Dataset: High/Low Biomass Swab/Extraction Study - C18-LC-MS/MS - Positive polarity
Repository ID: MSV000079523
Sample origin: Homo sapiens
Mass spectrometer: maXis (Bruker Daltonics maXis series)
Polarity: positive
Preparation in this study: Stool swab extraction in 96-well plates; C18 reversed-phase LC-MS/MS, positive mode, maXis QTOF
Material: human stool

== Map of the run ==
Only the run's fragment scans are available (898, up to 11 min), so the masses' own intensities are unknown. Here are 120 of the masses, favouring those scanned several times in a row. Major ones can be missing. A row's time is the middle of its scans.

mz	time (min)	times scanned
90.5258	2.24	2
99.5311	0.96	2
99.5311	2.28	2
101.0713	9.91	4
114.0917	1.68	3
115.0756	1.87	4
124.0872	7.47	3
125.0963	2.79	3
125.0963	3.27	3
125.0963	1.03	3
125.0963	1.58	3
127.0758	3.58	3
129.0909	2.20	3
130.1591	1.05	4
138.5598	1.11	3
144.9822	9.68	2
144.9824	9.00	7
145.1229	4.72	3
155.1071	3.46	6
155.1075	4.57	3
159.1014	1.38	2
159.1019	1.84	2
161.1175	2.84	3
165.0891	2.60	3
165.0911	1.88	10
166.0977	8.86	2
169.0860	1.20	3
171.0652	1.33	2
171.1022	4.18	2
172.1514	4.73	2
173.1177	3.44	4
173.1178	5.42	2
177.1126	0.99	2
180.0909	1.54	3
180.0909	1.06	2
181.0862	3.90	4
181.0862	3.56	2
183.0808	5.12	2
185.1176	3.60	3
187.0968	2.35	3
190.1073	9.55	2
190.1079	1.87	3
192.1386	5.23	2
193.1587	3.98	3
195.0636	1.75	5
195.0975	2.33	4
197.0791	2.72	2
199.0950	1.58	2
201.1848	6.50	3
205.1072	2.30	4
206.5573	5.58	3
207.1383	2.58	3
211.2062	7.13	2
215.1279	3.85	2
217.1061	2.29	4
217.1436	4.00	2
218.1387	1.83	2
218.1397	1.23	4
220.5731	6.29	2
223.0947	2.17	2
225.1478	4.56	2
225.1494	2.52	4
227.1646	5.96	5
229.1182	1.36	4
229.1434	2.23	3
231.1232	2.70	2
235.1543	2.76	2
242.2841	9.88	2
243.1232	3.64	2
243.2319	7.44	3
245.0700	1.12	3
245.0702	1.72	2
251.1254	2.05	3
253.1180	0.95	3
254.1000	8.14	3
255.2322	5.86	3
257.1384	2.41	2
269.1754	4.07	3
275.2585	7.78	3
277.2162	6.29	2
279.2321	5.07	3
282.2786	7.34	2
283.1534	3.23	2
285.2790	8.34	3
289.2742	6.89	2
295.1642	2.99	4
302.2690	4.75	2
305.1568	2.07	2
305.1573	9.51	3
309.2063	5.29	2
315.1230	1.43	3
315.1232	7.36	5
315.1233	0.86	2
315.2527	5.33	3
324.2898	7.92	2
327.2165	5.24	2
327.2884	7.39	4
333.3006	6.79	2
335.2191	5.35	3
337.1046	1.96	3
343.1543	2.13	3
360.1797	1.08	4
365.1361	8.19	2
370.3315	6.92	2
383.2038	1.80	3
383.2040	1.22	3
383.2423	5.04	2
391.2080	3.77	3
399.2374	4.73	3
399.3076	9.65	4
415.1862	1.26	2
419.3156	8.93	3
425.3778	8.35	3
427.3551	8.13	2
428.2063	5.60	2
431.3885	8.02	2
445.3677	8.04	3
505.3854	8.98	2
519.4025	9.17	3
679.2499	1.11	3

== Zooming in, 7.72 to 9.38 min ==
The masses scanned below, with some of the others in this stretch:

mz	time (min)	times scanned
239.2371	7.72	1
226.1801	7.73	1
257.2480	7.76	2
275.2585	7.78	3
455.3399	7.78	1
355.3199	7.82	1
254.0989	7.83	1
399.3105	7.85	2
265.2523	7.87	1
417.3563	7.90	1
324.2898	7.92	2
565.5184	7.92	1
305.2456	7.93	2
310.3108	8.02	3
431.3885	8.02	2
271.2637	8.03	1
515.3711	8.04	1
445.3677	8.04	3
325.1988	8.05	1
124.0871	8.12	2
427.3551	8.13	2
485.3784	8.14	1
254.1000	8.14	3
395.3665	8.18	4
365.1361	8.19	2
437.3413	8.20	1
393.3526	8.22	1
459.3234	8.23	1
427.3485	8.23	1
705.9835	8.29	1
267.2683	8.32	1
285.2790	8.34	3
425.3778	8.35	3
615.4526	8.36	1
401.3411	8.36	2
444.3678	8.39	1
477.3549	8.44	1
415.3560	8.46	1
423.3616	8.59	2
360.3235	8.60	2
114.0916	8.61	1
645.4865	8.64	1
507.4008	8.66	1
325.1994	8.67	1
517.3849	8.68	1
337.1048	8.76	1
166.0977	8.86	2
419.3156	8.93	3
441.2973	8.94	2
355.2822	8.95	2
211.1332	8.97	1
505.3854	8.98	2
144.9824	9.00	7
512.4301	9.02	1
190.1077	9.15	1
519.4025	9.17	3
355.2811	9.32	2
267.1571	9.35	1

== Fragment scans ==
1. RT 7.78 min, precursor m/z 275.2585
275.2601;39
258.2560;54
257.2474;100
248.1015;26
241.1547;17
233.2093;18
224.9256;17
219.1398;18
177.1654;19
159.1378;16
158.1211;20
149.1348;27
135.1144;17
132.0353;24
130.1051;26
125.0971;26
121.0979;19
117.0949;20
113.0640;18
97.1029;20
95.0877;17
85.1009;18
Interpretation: Best ion formula, uncertain: C16H35O3+.

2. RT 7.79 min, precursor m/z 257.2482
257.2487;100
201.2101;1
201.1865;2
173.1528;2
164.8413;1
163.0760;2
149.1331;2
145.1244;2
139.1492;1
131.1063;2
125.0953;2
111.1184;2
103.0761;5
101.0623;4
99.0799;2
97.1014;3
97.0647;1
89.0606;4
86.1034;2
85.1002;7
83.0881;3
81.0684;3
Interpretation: Ion formula C16H33O2+; adduct and structure open. Likely class: Fatty Acyls.
Peak formulas, by exact mass: m/z 81.0684 C6H9+ | m/z 85.1002 C6H13+ | m/z 97.0647 C6H9O+ | m/z 97.1014 C7H13+ | m/z 99.0799 C6H11O+ | m/z 103.0761 C5H11O2+ | m/z 111.1184 C8H15+ | m/z 125.0953 C8H13O+ | m/z 131.1063 C7H15O2+ | m/z 139.1492 C10H19+ | m/z 173.1528 C10H21O2+ | m/z 201.1865 C12H25O2+ | m/z 257.2487 C16H33O2+ precursor
Ranked candidates for C16H32O2 [M+H]+: Methyl pentadecanoate, CCCCCCCCCCCCCCC(=O)OC 0.09 | Tetradecyl acetate, CCCCCCCCCCCCCCOC(C)=O 0.03 | none of these 0.88

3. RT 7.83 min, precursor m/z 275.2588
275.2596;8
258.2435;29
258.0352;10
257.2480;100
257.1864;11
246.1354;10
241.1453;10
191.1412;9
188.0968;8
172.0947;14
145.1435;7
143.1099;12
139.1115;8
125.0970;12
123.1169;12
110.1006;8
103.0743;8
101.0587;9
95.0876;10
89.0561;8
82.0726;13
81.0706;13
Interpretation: Best ion formula, uncertain: C16H35O3+.
Peak formulas, by exact mass: m/z 81.0706 C6H9+ | m/z 101.0587 C5H9O2+ | m/z 103.0743 C5H11O2+ | m/z 123.1169 C9H15+ | m/z 125.0970 C8H13O+ | m/z 139.1115 C9H15O+ | m/z 257.2480 C16H33O2+ | m/z 275.2596 C16H35O3+ precursor

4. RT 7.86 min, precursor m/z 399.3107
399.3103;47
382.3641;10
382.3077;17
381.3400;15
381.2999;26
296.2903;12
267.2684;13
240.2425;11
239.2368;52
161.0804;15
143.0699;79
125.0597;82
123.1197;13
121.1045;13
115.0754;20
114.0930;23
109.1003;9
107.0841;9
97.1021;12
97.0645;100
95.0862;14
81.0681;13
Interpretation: C23H43O5+; most likely C23H42O5 as [M+H]+. No structure assigned.
Peak formulas, by exact mass: m/z 95.0862 C7H11+ | m/z 97.0645 C6H9O+ | m/z 97.1021 C7H13+ | m/z 107.0841 C8H11+ | m/z 109.1003 C8H13+ | m/z 115.0754 C6H11O2+ | m/z 125.0597 C7H9O2+ | m/z 143.0699 C7H11O3+ | m/z 161.0804 C7H13O4+ | m/z 239.2368 C16H31O+ | m/z 267.2684 C18H35O+ | m/z 381.2999 C23H41O4+ | m/z 399.3103 C23H43O5+ precursor

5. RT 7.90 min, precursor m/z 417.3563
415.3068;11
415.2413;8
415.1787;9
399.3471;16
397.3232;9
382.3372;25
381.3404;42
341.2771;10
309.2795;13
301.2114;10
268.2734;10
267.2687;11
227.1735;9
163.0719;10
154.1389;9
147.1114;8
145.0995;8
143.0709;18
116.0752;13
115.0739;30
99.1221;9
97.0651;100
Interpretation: Mass differences fit H2O to 399.3471. Tentative formulas, best first: C24H49O5+ 0.70. If right, neutral C24H48O5, [M+H]+. Assuming C24H49O5+: fragment formulas: 399.3471 C24H47O4+, 267.2687 C18H35O+, 143.0709 C7H11O3+, 115.0739 C6H11O2+, 97.0651 C6H9O+. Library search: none.

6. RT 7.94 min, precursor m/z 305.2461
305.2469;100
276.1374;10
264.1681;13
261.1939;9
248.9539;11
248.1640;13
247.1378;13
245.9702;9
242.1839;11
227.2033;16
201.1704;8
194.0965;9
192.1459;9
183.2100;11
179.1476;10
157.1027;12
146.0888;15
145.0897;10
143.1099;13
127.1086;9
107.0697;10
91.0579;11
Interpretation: Ion formula C18H34NaO2+; adduct and structure open. This ion alone may not settle the call.

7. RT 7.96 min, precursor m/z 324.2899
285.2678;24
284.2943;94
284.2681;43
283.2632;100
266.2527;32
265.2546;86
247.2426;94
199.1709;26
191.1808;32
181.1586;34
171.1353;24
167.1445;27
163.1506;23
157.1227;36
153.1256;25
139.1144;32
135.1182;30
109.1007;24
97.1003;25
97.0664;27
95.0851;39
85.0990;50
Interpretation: Best ion formula, uncertain: C20H38NO2+.
Peak formulas, by exact mass: m/z 95.0851 C7H11+ | m/z 97.0664 C6H9O+ | m/z 97.1003 C7H13+ | m/z 109.1007 C8H13+ | m/z 135.1182 C10H15+ | m/z 157.1227 C9H17O2+ | m/z 167.1445 C11H19O+ | m/z 181.1586 C12H21O+ | m/z 191.1808 C14H23+ | m/z 199.1709 C12H23O2+ | m/z 247.2426 C18H31+ | m/z 265.2546 C18H33O+ | m/z 283.2632 C18H35O2+

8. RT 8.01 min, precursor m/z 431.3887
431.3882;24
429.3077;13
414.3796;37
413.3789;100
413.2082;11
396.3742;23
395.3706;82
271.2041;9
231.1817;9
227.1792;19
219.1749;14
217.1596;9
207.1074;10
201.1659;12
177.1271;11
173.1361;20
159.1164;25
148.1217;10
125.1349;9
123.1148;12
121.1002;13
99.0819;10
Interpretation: Ion formula C29H51O2+; adduct and structure open.
Peak formulas, by exact mass: m/z 99.0819 C6H11O+ | m/z 121.1002 C9H13+ | m/z 159.1164 C12H15+ | m/z 177.1271 C12H17O+ | m/z 217.1596 C15H21O+ | m/z 219.1749 C15H23O+ | m/z 227.1792 C17H23+ | m/z 395.3706 C29H47+ | m/z 413.3789 C29H49O+ | m/z 431.3882 C29H51O2+ precursor

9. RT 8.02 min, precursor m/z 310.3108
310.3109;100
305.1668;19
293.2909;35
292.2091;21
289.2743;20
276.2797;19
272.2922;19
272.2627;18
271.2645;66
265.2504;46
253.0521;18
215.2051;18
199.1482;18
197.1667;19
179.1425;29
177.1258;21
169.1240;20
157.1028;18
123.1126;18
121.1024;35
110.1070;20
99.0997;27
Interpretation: Best ion formula, uncertain: C20H40NO+. A better scan would help confirm this. Some main peaks are unassigned, so the spectrum may be mixed.

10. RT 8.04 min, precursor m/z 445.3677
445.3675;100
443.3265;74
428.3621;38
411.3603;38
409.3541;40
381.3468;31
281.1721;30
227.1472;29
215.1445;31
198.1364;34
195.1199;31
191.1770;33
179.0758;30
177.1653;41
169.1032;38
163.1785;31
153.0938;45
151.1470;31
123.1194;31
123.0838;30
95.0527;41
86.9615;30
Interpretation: Best ion formula, uncertain: C29H49O3+. Some main peaks are unassigned, so the spectrum may be mixed.

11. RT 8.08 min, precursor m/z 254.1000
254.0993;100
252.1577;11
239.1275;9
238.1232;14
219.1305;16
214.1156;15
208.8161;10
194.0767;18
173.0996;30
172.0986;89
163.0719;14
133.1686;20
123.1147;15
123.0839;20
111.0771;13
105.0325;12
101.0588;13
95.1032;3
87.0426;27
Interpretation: C10H17NNaO5+; most likely C10H17NO5 as [M+Na]+. No structure assigned. A better scan would help confirm this.
Peak formulas, by exact mass: m/z 87.0426 C4H7O2+ | m/z 101.0588 C5H9O2+ | m/z 111.0771 C5H12NaO+ | m/z 163.0719 C8H12NaO2+ | m/z 172.0986 C8H14NO3+ | m/z 254.0993 C10H17NNaO5+ precursor
Ranked candidates for C10H17NO5 [M+Na]+: 2-[acetyl(2-acetyloxyethyl)amino]ethyl acetate, CC(=O)OCCN(CCOC(C)=O)C(C)=O 0.34 | (2-acetamido-3-acetyloxybutyl) acetate, CC(=O)NC(COC(C)=O)C(C)OC(C)=O 0.03 | none of these 0.63

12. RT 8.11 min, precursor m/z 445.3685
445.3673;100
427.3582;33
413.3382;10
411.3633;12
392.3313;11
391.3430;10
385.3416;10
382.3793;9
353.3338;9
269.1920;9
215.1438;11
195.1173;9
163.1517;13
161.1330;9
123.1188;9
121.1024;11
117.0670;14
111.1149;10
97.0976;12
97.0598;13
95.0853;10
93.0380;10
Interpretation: Best ion formula, uncertain: C29H49O3+.

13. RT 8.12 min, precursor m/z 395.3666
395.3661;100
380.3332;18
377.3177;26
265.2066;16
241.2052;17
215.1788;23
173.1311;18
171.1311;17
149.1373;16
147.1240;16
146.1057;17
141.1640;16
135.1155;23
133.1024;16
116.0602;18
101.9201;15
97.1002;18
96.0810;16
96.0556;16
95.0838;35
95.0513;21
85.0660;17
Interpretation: Best ion formula, uncertain: C29H47+. A better scan would help confirm this. Some main peaks are unassigned, so the spectrum may be mixed.

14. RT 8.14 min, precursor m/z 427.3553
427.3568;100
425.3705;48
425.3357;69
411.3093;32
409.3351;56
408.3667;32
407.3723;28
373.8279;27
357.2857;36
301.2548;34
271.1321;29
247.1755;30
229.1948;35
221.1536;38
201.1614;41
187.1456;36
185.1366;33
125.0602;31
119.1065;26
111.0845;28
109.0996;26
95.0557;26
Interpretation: Best ion formula, uncertain: C29H47O2+. A better scan would help confirm this. Some main peaks are unassigned, so the spectrum may be mixed.

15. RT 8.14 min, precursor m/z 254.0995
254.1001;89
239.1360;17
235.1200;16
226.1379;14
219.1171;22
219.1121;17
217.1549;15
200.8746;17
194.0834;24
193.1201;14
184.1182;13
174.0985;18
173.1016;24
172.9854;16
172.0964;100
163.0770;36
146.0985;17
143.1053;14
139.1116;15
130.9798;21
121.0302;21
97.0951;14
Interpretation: Best ion formula, uncertain: C10H17NNaO5+. A better scan would help confirm this.

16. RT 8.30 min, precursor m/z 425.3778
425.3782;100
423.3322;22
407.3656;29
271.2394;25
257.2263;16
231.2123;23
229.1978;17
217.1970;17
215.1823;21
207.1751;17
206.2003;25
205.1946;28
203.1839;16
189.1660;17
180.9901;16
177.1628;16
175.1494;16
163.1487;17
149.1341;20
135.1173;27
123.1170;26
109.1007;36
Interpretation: Ion formula C30H49O+; adduct and structure open.
Peak formulas, by exact mass: m/z 109.1007 C8H13+ | m/z 123.1170 C9H15+ | m/z 135.1173 C10H15+ | m/z 149.1341 C11H17+ | m/z 163.1487 C12H19+ | m/z 175.1494 C13H19+ | m/z 177.1628 C13H21+ | m/z 205.1946 C15H25+ | m/z 207.1751 C14H23O+ | m/z 217.1970 C16H25+ | m/z 231.2123 C17H27+ | m/z 257.2263 C19H29+ | m/z 407.3656 C30H47+ | m/z 425.3782 C30H49O+ precursor

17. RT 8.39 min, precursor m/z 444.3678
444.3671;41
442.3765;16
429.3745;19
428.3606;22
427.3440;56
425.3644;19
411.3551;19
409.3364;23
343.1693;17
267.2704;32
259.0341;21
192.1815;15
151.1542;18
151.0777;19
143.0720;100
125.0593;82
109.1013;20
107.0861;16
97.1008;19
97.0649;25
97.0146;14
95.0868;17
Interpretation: Best ion formula, uncertain: C25H50NO5+.
Peak formulas, by exact mass: m/z 95.0868 C7H11+ | m/z 97.0649 C6H9O+ | m/z 97.1008 C7H13+ | m/z 107.0861 C8H11+ | m/z 109.1013 C8H13+ | m/z 125.0593 C7H9O2+ | m/z 267.2704 C18H35O+ | m/z 427.3440 C25H47O5+ | m/z 444.3671 C25H50NO5+ precursor

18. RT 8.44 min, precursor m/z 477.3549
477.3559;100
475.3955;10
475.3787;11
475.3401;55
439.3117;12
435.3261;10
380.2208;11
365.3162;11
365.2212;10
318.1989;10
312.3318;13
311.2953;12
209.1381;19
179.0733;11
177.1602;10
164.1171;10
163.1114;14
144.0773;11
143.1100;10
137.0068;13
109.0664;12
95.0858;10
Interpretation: By mass alone: 109.0664 C7H9O+, 95.0858 C7H11+. No formula scored well. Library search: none.

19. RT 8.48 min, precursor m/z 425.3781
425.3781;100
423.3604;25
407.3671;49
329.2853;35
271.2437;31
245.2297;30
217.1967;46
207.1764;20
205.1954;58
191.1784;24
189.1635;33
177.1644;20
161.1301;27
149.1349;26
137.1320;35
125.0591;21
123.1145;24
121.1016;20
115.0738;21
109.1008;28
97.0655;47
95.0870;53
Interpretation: Ion formula C30H49O+; adduct and structure open.
Peak formulas, by exact mass: m/z 95.0870 C7H11+ | m/z 97.0655 C6H9O+ | m/z 109.1008 C8H13+ | m/z 121.1016 C9H13+ | m/z 137.1320 C10H17+ | m/z 177.1644 C13H21+ | m/z 189.1635 C14H21+ | m/z 191.1784 C14H23+ | m/z 205.1954 C15H25+ | m/z 207.1764 C14H23O+ | m/z 217.1967 C16H25+ | m/z 271.2437 C20H31+ | m/z 329.2853 C23H37O+ | m/z 407.3671 C30H47+ | m/z 425.3781 C30H49O+ precursor

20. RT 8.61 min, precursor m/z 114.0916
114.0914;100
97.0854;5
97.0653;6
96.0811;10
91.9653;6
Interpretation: C6H12NO+; most likely C6H11NO as [M+H]+. No structure assigned.
Peak formulas, by exact mass: m/z 96.0811 C6H10N+ | m/z 97.0653 C6H9O+ | m/z 114.0914 C6H12NO+ precursor

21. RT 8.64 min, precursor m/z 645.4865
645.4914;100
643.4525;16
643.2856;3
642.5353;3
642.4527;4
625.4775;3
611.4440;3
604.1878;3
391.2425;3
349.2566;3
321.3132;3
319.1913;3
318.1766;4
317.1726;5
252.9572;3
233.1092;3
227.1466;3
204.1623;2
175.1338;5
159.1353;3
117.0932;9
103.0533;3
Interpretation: Mass differences fit HF to 625.4775. No formula scored well. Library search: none.

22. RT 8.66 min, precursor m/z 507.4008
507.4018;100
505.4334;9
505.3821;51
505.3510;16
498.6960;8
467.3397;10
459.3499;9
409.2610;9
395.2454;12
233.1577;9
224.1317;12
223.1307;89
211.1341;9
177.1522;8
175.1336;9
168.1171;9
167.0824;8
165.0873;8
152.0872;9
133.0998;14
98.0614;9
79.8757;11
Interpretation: By mass alone: 98.0614 C5H8NO+. No formula scored well. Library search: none.

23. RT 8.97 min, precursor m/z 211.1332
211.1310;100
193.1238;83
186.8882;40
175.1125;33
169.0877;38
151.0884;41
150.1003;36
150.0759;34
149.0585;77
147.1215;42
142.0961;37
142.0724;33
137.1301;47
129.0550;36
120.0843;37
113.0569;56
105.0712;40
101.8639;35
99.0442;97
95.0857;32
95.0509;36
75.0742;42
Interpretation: Ion formula C12H19O3+; adduct and structure open. Some main peaks are unassigned, so the spectrum may be mixed.

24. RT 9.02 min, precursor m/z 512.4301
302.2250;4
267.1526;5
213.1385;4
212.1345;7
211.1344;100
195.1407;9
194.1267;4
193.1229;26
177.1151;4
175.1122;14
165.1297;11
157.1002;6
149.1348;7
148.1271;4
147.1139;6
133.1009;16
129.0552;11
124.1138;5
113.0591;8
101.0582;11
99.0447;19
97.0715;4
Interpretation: Best ion formula, uncertain: C30H58NO5+.
Peak formulas, by exact mass: m/z 99.0447 C5H7O2+ | m/z 113.0591 C6H9O2+ | m/z 129.0552 C6H9O3+ | m/z 133.1009 C10H13+ | m/z 157.1002 C12H13+ | m/z 175.1122 C12H15O+ | m/z 193.1229 C12H17O2+ | m/z 211.1344 C12H19O3+

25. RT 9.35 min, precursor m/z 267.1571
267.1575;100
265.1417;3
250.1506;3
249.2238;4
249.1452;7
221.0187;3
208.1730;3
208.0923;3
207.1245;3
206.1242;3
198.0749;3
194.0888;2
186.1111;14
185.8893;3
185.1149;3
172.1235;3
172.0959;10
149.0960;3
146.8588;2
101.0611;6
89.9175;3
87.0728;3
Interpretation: Mass differences fit H2O to 249.1452. By mass alone: 101.0611 C5H9O2+. Tentative formulas, best first: C10H23N2O6+ 0.18. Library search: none.

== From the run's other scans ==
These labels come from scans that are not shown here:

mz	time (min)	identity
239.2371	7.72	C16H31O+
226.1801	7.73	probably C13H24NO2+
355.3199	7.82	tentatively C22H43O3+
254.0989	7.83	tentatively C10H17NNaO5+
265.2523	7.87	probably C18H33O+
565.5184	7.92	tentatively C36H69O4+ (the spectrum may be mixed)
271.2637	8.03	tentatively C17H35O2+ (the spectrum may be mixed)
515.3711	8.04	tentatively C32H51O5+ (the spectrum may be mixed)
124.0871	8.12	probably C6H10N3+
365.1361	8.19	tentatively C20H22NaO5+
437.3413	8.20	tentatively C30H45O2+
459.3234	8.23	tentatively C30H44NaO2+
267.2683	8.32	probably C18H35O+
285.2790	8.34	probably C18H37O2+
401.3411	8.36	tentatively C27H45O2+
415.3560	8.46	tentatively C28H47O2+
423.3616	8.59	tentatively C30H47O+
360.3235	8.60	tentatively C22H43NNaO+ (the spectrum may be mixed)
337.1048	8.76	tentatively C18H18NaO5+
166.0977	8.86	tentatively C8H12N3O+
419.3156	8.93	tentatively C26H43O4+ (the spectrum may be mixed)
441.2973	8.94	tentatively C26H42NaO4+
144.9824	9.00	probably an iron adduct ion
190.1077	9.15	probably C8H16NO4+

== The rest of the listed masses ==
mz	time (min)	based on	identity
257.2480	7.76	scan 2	C16H33O2+
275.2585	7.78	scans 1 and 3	tentatively C16H35O3+
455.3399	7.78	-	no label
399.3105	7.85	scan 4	probably C23H42O5 [M+H]+
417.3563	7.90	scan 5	no label
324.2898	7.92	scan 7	tentatively C20H38NO2+
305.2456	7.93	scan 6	probably C18H34NaO2+
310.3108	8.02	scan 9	tentatively C20H40NO+ (the spectrum may be mixed)
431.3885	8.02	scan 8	C29H51O2+
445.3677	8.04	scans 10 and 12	tentatively C29H49O3+ (the spectrum may be mixed)
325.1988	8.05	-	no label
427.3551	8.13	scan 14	tentatively C29H47O2+ (the spectrum may be mixed)
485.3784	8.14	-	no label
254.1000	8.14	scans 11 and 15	probably C10H17NO5 [M+Na]+
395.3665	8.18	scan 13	tentatively C29H47+ (the spectrum may be mixed)
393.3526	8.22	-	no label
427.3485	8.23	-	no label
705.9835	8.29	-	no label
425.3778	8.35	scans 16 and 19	C30H49O+
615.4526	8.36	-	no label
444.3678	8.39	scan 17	tentatively C25H50NO5+
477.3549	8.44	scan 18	no label
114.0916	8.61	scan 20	probably C6H11NO [M+H]+
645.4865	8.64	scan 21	no label
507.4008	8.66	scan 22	no label
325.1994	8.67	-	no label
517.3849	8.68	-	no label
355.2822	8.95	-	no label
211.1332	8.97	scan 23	probably C12H19O3+ (the spectrum may be mixed)
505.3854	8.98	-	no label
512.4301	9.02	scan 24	tentatively C30H58NO5+
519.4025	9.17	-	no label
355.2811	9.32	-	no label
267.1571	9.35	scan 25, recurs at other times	no label (perhaps background, or a peak's tail)